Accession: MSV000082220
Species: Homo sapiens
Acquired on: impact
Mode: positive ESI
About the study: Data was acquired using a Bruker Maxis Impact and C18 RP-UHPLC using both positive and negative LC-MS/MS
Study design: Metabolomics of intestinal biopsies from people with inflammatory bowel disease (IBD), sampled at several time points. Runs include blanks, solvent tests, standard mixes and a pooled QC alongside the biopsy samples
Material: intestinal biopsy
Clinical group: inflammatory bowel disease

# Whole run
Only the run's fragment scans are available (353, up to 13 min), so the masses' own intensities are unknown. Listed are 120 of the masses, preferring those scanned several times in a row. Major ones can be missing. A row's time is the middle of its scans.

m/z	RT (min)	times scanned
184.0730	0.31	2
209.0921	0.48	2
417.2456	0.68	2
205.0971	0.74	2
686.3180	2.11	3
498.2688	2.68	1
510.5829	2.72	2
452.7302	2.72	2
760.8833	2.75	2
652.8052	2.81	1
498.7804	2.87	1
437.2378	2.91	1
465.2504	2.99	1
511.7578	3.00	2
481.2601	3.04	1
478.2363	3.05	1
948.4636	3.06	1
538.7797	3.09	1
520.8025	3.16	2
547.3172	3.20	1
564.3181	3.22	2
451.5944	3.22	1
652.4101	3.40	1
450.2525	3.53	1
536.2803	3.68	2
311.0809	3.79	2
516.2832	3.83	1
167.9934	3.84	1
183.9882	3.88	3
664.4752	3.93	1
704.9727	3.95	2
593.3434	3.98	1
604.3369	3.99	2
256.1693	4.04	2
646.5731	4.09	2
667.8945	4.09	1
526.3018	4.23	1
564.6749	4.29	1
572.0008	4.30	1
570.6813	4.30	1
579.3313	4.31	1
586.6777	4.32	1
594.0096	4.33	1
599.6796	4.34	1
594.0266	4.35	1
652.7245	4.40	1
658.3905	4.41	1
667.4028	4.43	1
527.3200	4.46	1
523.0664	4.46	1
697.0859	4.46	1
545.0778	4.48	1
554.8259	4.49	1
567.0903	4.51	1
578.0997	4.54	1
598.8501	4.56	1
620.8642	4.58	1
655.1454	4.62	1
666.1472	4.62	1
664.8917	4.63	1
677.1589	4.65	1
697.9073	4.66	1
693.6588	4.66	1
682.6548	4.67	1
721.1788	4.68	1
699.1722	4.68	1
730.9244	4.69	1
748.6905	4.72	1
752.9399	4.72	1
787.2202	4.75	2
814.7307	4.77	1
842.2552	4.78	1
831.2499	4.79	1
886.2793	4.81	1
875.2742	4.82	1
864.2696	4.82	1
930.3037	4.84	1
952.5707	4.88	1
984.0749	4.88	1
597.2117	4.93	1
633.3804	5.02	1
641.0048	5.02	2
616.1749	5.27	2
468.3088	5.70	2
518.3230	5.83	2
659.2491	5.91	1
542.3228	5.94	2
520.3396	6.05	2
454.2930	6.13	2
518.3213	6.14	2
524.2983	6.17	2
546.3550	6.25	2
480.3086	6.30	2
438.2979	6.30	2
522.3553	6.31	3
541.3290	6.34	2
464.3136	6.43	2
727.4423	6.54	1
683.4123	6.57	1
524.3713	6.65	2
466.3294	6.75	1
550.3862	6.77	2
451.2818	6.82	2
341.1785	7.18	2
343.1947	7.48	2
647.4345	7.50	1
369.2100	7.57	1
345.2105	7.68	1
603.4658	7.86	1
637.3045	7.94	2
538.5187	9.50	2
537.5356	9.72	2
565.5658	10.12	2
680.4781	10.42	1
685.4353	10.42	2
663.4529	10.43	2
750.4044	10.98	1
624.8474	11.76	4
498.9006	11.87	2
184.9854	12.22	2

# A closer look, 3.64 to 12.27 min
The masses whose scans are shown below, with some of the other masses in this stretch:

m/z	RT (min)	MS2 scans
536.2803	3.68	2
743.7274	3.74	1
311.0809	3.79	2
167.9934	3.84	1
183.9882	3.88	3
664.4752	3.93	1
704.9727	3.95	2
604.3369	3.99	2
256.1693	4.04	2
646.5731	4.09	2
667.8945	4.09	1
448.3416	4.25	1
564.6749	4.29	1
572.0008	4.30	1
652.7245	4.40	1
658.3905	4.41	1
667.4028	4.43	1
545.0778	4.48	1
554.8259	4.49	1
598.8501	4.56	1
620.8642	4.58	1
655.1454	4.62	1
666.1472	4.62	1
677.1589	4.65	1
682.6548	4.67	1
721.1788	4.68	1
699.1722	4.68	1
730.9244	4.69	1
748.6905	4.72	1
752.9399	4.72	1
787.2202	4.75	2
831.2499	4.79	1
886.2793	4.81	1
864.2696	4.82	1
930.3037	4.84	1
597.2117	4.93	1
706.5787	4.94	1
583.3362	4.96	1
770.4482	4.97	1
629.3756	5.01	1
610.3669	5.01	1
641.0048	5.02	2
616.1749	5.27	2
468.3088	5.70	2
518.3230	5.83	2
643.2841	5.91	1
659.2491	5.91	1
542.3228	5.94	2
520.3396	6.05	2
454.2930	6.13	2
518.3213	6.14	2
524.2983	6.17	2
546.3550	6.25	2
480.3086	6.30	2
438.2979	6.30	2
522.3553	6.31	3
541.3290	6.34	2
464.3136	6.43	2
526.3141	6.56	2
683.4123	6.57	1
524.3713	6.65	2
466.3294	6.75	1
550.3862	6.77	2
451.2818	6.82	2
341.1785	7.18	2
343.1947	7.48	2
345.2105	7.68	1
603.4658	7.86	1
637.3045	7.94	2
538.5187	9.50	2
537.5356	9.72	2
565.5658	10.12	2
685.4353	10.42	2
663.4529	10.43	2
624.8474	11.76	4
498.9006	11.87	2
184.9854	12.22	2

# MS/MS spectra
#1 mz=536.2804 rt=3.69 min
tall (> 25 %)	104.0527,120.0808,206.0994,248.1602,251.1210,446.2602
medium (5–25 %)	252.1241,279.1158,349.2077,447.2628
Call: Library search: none. No confident formula. Fragments with one fitting formula: 120.0808 C8H10N+. Possible markers: 120.0808 (phenylalanine immonium).

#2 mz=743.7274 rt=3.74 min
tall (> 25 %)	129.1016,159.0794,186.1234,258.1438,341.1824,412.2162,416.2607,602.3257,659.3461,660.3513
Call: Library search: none. No confident formula.

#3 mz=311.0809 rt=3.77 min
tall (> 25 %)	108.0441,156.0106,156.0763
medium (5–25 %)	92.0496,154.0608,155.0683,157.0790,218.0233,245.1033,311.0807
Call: [M+H]+ of C12H14N4O4S, probably Sulfadimethoxine, COc1cc(NS(=O)(=O)c2ccc(N)cc2)nc(OC)n1. (p = 0.79). Likely class: Benzene and substituted derivatives.
Peaks: 92.0496: C6H6N+ (*c1ccc(N)cc1); 108.0441: C6H6NO+; 154.0608: C6H8N3O2+ (*Nc1cc(OC)nc(OC)n1); 156.0106: C6H6NO2S+ (*S(=O)(=O)c1ccc(N)cc1); 156.0763: C6H10N3O2+ (*Nc1cc(OC)nc(OC)n1); 218.0233: C6H8N3O4S+ (*S(=O)(=O)Nc1cc(OC)nc(OC)n1); 245.1033: C12H13N4O2+ loss of H2O2S; 311.0807: C12H15N4O4S+ (precursor)
Structure candidates for C12H14N4O4S [M+H]+, most likely first: Sulfadimethoxine, COc1cc(NS(=O)(=O)c2ccc(N)cc2)nc(OC)n1, p=79%; sulphamoprine, COc1cc(OC)nc(NS(=O)(=O)c2ccc(N)cc2)n1, p=9%; Sulfadoxine, COc1ncnc(NS(=O)(=O)c2ccc(N)cc2)c1OC, p=5%; other, p=7%

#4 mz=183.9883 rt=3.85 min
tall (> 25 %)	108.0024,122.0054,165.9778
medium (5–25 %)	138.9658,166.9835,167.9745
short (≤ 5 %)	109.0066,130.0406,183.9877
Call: [M+H]+ of C7H5NOS2; best candidate, uncertain: 2-hydroxysulfanyl-1,3-benzothiazole, OSc1nc2ccccc2s1. (p = 0.60).
Peaks: 108.0024: C6H4S+•; 122.0054: C6H4NS+ loss of CH2OS; 165.9778: C7H4NS2+ loss of H2O; 183.9877: C7H6NOS2+ (precursor)
Structure candidates for C7H5NOS2 [M+H]+, most likely first: 2-hydroxysulfanyl-1,3-benzothiazole, OSc1nc2ccccc2s1, p=60%; other, p=40%

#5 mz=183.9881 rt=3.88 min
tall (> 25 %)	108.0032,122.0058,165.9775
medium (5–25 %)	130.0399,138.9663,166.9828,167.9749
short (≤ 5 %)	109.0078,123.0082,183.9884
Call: [M+H]+ of C7H5NOS2; best candidate, uncertain: 2-hydroxysulfanyl-1,3-benzothiazole, OSc1nc2ccccc2s1. (p = 0.60).
Peaks: 108.0032: C6H4S+•; 122.0058: C6H4NS+ loss of CH2OS; 165.9775: C7H4NS2+ loss of H2O; 183.9884: C7H6NOS2+ (precursor)
Structure candidates for C7H5NOS2 [M+H]+, most likely first: 2-hydroxysulfanyl-1,3-benzothiazole, OSc1nc2ccccc2s1, p=60%; other, p=40%

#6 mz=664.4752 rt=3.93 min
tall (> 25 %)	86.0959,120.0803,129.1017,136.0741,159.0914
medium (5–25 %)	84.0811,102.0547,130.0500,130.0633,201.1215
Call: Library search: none. No confident formula. Fragments with one fitting formula: 159.0914 C10H11N2+, 130.0500 C5H8NO3+, 120.0803 C8H10N+, 102.0547 C4H8NO2+, 86.0959 C5H12N+, 84.0811 C5H10N+. Possible markers: 159.0914 (tryptophan immonium), 120.0803 (phenylalanine immonium), 86.0959 (leucine or isoleucine immonium).

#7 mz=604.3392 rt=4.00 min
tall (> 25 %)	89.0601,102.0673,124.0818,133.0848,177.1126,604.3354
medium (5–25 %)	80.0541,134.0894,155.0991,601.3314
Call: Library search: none. No confident formula. Fragments with one fitting formula: 89.0601 C4H9O2+. Possible markers: 89.0601 (polyethylene glycol unit).

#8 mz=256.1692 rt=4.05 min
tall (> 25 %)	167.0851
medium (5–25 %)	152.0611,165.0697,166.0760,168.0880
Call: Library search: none. Ranked ion formulas (unconfirmed): C17H22NO+ 0.63. The first would be C17H21NO as [M+H]+.

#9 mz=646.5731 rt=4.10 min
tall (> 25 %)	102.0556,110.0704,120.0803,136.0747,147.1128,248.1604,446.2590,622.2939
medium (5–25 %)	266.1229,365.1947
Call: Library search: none. No confident formula. Fragments with one fitting formula: 147.1128 C6H15N2O2+, 120.0803 C8H10N+. Possible markers: 120.0803 (phenylalanine immonium).

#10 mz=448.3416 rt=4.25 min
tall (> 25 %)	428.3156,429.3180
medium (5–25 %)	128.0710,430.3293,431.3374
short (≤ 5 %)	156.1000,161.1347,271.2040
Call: Ion formula C27H46NO4+; adduct and structure open.

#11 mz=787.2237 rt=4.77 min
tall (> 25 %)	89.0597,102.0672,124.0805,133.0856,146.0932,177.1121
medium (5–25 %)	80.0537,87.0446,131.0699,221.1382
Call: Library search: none. No confident formula. Fragments with one fitting formula: 131.0699 C6H11O3+, 89.0597 C4H9O2+, 87.0446 C4H7O2+. Possible markers: 89.0597 (polyethylene glycol unit).

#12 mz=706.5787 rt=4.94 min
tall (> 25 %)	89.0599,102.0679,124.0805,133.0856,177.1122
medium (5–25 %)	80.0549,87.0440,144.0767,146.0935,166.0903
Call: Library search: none. No confident formula. Fragments with one fitting formula: 89.0599 C4H9O2+, 87.0440 C4H7O2+. Possible markers: 89.0599 (polyethylene glycol unit).

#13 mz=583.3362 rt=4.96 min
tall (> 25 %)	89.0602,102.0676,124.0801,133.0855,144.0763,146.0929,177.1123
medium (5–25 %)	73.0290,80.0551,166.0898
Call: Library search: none. No confident formula. Fragments with one fitting formula: 89.0602 C4H9O2+, 73.0290 C3H5O2+. Possible markers: 89.0602 (polyethylene glycol unit).

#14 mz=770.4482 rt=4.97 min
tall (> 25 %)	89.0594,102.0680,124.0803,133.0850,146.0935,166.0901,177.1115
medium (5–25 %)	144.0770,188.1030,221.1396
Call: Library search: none. No confident formula. Fragments with one fitting formula: 89.0594 C4H9O2+. Possible markers: 89.0594 (polyethylene glycol unit).

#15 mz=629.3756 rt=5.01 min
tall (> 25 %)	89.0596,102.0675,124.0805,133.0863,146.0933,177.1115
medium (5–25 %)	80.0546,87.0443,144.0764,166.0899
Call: Best ion formula, uncertain: C29H57O14+. This spectrum alone may not be enough to confirm it. (p = 0.68).
Peaks: 87.0443: C4H7O2+; 89.0596: C4H9O2+

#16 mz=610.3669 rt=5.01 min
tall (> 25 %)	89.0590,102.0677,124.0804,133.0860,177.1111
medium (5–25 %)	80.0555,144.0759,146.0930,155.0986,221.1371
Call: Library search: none. No confident formula.

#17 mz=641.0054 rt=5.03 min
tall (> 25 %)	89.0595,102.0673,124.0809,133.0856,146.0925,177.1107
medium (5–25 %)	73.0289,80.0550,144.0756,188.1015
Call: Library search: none. No confident formula. Fragments with one fitting formula: 89.0595 C4H9O2+, 73.0289 C3H5O2+. Possible markers: 89.0595 (polyethylene glycol unit).

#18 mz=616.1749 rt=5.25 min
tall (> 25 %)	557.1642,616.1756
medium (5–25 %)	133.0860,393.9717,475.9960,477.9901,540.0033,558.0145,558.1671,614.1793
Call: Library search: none. No confident formula.

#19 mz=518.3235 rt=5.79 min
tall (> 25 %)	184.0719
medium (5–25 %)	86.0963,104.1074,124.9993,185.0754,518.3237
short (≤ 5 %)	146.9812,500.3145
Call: Likely formula C26H48NO7P ([M+H]+, ion C26H49NO7P+). (p = 0.79). Likely class: Glycerophospholipids. This scan alone may not settle the call.
Peaks: 86.0963: C5H12N+; 104.1074: C5H14NO+; 124.9993: C2H6O4P+; 500.3145: C26H47NO6P+ loss of H2O; 518.3237: C26H49NO7P+ (precursor)

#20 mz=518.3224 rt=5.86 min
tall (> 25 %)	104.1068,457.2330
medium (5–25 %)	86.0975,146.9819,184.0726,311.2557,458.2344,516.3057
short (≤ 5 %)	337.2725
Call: Likely formula C26H48NO7P ([M+H]+, ion C26H49NO7P+). Some main peaks are unassigned, so the spectrum may be mixed.

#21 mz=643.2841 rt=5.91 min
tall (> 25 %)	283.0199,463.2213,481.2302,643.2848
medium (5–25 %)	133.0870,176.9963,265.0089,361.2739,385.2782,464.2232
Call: Ion formula C29H49NaO12P+; adduct and structure open.

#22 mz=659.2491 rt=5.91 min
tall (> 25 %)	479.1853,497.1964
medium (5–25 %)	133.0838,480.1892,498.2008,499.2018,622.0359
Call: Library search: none. No confident formula. Losses from the precursor: C6H10O5 to 497.1964, C6H12O6 to 479.1853.

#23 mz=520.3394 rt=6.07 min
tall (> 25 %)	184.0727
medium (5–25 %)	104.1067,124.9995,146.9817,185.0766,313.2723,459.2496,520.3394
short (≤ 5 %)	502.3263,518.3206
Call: A weak lead: LPC 18:2, C26H50NO7P, [M+H]+. (p = 0.54).
Peaks: 104.1067: C5H14NO+; 124.9995: C2H6O4P+; 184.0727: C5H15NO4P+; 313.2723: C19H37O3+; 520.3394: C26H51NO7P+ (precursor)

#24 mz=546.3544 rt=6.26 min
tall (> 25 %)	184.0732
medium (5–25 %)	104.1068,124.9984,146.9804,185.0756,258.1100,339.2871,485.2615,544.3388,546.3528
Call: Likely the lipid LPC 20:3 (C28H52NO7P, [M+H]+). (p = 0.71).
Peaks: 104.1068: C5H14NO+; 184.0732: C5H15NO4P+; 258.1100: C8H21NO6P+; 546.3528: C28H53NO7P+ (precursor)

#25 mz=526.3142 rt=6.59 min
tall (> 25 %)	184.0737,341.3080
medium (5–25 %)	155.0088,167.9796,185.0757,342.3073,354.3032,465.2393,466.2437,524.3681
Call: A weak lead: LPS 18:0, C24H48NO9P, [M+H]+. This scan alone may not settle the call. (p = 0.54).
Peaks: 184.0737: C5H15NO4P+

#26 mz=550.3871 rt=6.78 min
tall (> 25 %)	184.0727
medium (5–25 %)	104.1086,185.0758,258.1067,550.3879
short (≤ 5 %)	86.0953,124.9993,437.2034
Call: A weak lead: LPC 20:1, C28H56NO7P, [M+H]+. This scan alone may not settle the call. (p = 0.51).
Peaks: 124.9993: C2H6O4P+; 184.0727: C5H15NO4P+; 550.3879: C28H57NO7P+ (precursor)

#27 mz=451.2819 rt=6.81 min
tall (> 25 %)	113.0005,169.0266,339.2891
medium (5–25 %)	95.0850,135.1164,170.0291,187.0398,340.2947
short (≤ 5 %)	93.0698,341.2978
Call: Tentatively CCCCCCCCC=CCCCCCCCC(=O)OCC(O)COP(=O)(O)OC or a related isomer (C22H43O7P, [M+H]+). (p = 0.66). Likely class: Glycerophospholipids.
Peaks: 93.0698: C7H9+; 95.0850: C7H11+; 113.0005: CH6O4P+; 135.1164: C10H15+; 169.0266: C4H10O5P+; 339.2891: C21H39O3+ loss of CH5O4P

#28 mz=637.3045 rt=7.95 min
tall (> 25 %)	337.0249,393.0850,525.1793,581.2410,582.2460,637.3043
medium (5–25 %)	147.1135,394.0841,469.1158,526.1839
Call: Best ion formula, uncertain: C33H51O8P2+. (p = 0.58).
Peaks: 337.0249: C18H10O5P+; 393.0850: C15H23O8P2+; 469.1158: C21H27O8P2+ loss of C12H24; 525.1793: C25H35O8P2+ loss of C8H16; 581.2410: C29H43O8P2+ loss of C4H8; 637.3043: C33H51O8P2+ (precursor)
Structure candidates for C33H50O8P2 [M+H]+, most likely first: CC(C)(C)c1ccc(OP2(=O)OCC3(CO2)COP(=O)(Oc2ccc(C(C)(C)C)cc2C(C)(C)C)OC3)c(C(C)(C)C)c1, p=47%; other, p=53%

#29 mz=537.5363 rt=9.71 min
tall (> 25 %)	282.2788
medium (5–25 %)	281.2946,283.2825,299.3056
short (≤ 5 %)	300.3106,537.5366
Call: Tentatively N-[2-(hexadecanoylamino)ethyl]hexadecanamide, CCCCCCCCCCCCCCCC(=O)NCCNC(=O)CCCCCCCCCCCCCCC or a related isomer (C34H68N2O2, [M+H]+). (p = 0.68). Likely class: Fatty Acyls.
Peaks: 281.2946: C18H37N2+; 282.2788: C18H36NO+; 299.3056: C18H39N2O+; 537.5366: C34H69N2O2+ (precursor)

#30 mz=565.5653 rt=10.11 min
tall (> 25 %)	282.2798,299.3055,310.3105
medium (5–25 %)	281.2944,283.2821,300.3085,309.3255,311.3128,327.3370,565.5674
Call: [M+H]+ of C36H72N2O2; probably N-[2-(hexadecanoylamino)ethyl]octadecanamide, CCCCCCCCCCCCCCCCCC(=O)NCCNC(=O)CCCCCCCCCCCCCCC or a near isomer. (p = 0.73). Likely class: Fatty Acyls.
Peaks: 281.2944: C18H37N2+; 282.2798: C18H36NO+; 299.3055: C18H39N2O+; 309.3255: C20H41N2+; 310.3105: C20H40NO+; 327.3370: C20H43N2O+; 565.5674: C36H73N2O2+ (precursor)

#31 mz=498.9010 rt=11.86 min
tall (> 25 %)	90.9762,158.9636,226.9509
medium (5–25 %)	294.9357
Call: Reads as salt cluster ion. (p = 0.96)

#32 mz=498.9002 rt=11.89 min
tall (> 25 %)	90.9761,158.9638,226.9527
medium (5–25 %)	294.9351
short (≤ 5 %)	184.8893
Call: Reads as salt cluster ion. (p = 0.96)

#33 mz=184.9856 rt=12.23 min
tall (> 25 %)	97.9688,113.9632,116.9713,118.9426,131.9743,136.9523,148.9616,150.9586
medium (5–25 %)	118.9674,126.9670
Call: Reads as inorganic or metal-containing ion. (p = 0.80)

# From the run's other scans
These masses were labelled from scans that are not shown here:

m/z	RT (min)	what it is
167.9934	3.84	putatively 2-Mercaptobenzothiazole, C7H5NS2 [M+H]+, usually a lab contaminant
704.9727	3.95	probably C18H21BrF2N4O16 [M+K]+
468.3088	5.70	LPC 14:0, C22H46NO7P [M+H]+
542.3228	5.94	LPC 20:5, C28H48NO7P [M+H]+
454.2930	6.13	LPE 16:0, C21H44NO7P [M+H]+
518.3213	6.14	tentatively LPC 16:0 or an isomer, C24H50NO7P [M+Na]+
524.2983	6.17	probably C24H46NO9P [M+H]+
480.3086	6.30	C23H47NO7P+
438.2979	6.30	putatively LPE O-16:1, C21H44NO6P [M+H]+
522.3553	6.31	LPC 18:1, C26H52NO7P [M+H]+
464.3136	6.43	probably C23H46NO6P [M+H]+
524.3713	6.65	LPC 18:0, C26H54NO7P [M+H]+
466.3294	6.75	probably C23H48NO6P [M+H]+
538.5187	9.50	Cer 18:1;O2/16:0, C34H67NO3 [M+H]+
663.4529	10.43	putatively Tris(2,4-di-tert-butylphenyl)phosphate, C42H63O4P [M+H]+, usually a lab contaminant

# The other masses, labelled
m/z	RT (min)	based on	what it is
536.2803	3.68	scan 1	unknown
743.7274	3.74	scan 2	unknown
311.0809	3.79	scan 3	likely Sulfadimethoxine, C12H14N4O4S [M+H]+, often an added standard
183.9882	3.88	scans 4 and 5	tentatively 2-hydroxysulfanyl-1,3-benzothiazole, C7H5NOS2 [M+H]+, usually a lab contaminant
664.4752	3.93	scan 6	unknown
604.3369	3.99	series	probably an ethoxylated polymer, in a series with steps of C2H4O
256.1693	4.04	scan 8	unknown
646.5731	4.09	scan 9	unknown
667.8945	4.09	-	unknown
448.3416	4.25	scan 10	probably C27H46NO4+
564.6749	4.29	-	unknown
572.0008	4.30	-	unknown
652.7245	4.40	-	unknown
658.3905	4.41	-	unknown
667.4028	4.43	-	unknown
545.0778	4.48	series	probably an ethoxylated polymer, in a series with steps of C2H4O
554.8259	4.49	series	probably an ethoxylated polymer, in a series with steps of C2H4O
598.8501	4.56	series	probably an ethoxylated polymer, in a series with steps of C2H4O
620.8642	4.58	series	probably an ethoxylated polymer, in a series with steps of C2H4O
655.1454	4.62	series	probably an ethoxylated polymer, in a series with steps of C2H4O
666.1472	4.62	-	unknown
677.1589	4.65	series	probably an ethoxylated polymer, in a series with steps of C2H4O
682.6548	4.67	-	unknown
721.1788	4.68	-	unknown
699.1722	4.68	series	probably an ethoxylated polymer, in a series with steps of C2H4O
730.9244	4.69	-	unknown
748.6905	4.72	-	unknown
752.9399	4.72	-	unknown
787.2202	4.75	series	probably an ethoxylated polymer, in a series with steps of C2H4O
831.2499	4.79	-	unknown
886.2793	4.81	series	probably an ethoxylated polymer, in a series with steps of C2H4O
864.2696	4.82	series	probably an ethoxylated polymer, in a series with steps of C2H4O
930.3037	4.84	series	probably an ethoxylated polymer, in a series with steps of C2H4O
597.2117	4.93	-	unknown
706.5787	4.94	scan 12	unknown
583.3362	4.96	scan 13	unknown
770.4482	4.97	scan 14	unknown
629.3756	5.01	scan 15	tentatively C29H57O14+
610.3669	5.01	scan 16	unknown
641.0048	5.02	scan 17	unknown
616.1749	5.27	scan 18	unknown
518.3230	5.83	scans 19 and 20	probably C26H48NO7P [M+H]+
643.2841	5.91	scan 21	probably C29H49NaO12P+
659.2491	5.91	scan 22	unknown
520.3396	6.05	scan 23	tentatively LPC 18:2, C26H50NO7P [M+H]+
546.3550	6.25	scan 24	likely LPC 20:3, C28H52NO7P [M+H]+
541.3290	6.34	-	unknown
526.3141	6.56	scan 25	tentatively LPS 18:0, C24H48NO9P [M+H]+
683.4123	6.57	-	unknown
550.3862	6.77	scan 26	tentatively LPC 20:1, C28H56NO7P [M+H]+
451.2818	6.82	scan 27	tentatively CCCCCCCCC=CCCCCCCCC(=O)OCC(O)COP(=O)(O)OC or an isomer, C22H43O7P [M+H]+
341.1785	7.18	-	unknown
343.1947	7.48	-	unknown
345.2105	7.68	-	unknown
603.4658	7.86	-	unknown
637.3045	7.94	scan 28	tentatively C33H51O8P2+
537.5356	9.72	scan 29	tentatively N-[2-(hexadecanoylamino)ethyl]hexadecanamide or an isomer, C34H68N2O2 [M+H]+, usually a lab contaminant
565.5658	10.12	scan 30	likely N-[2-(hexadecanoylamino)ethyl]octadecanamide or an isomer, C36H72N2O2 [M+H]+, usually a lab contaminant
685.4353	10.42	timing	probably [M+Na]+ of the molecule that gives 663.4529 (putatively Tris(2,4-di-tert-butylphenyl)phosphate), usually a lab contaminant
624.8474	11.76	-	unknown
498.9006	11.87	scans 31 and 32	probably a salt cluster ion
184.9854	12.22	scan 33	probably an inorganic or metal-containing ion

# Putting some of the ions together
- At 10.43 min, 2 masses probably come from one molecule, putatively Tris(2,4-di-tert-butylphenyl)phosphate (C42H63O4P), usually a lab contaminant: 663.4529 [M+H]+ and 685.4353 [M+Na]+.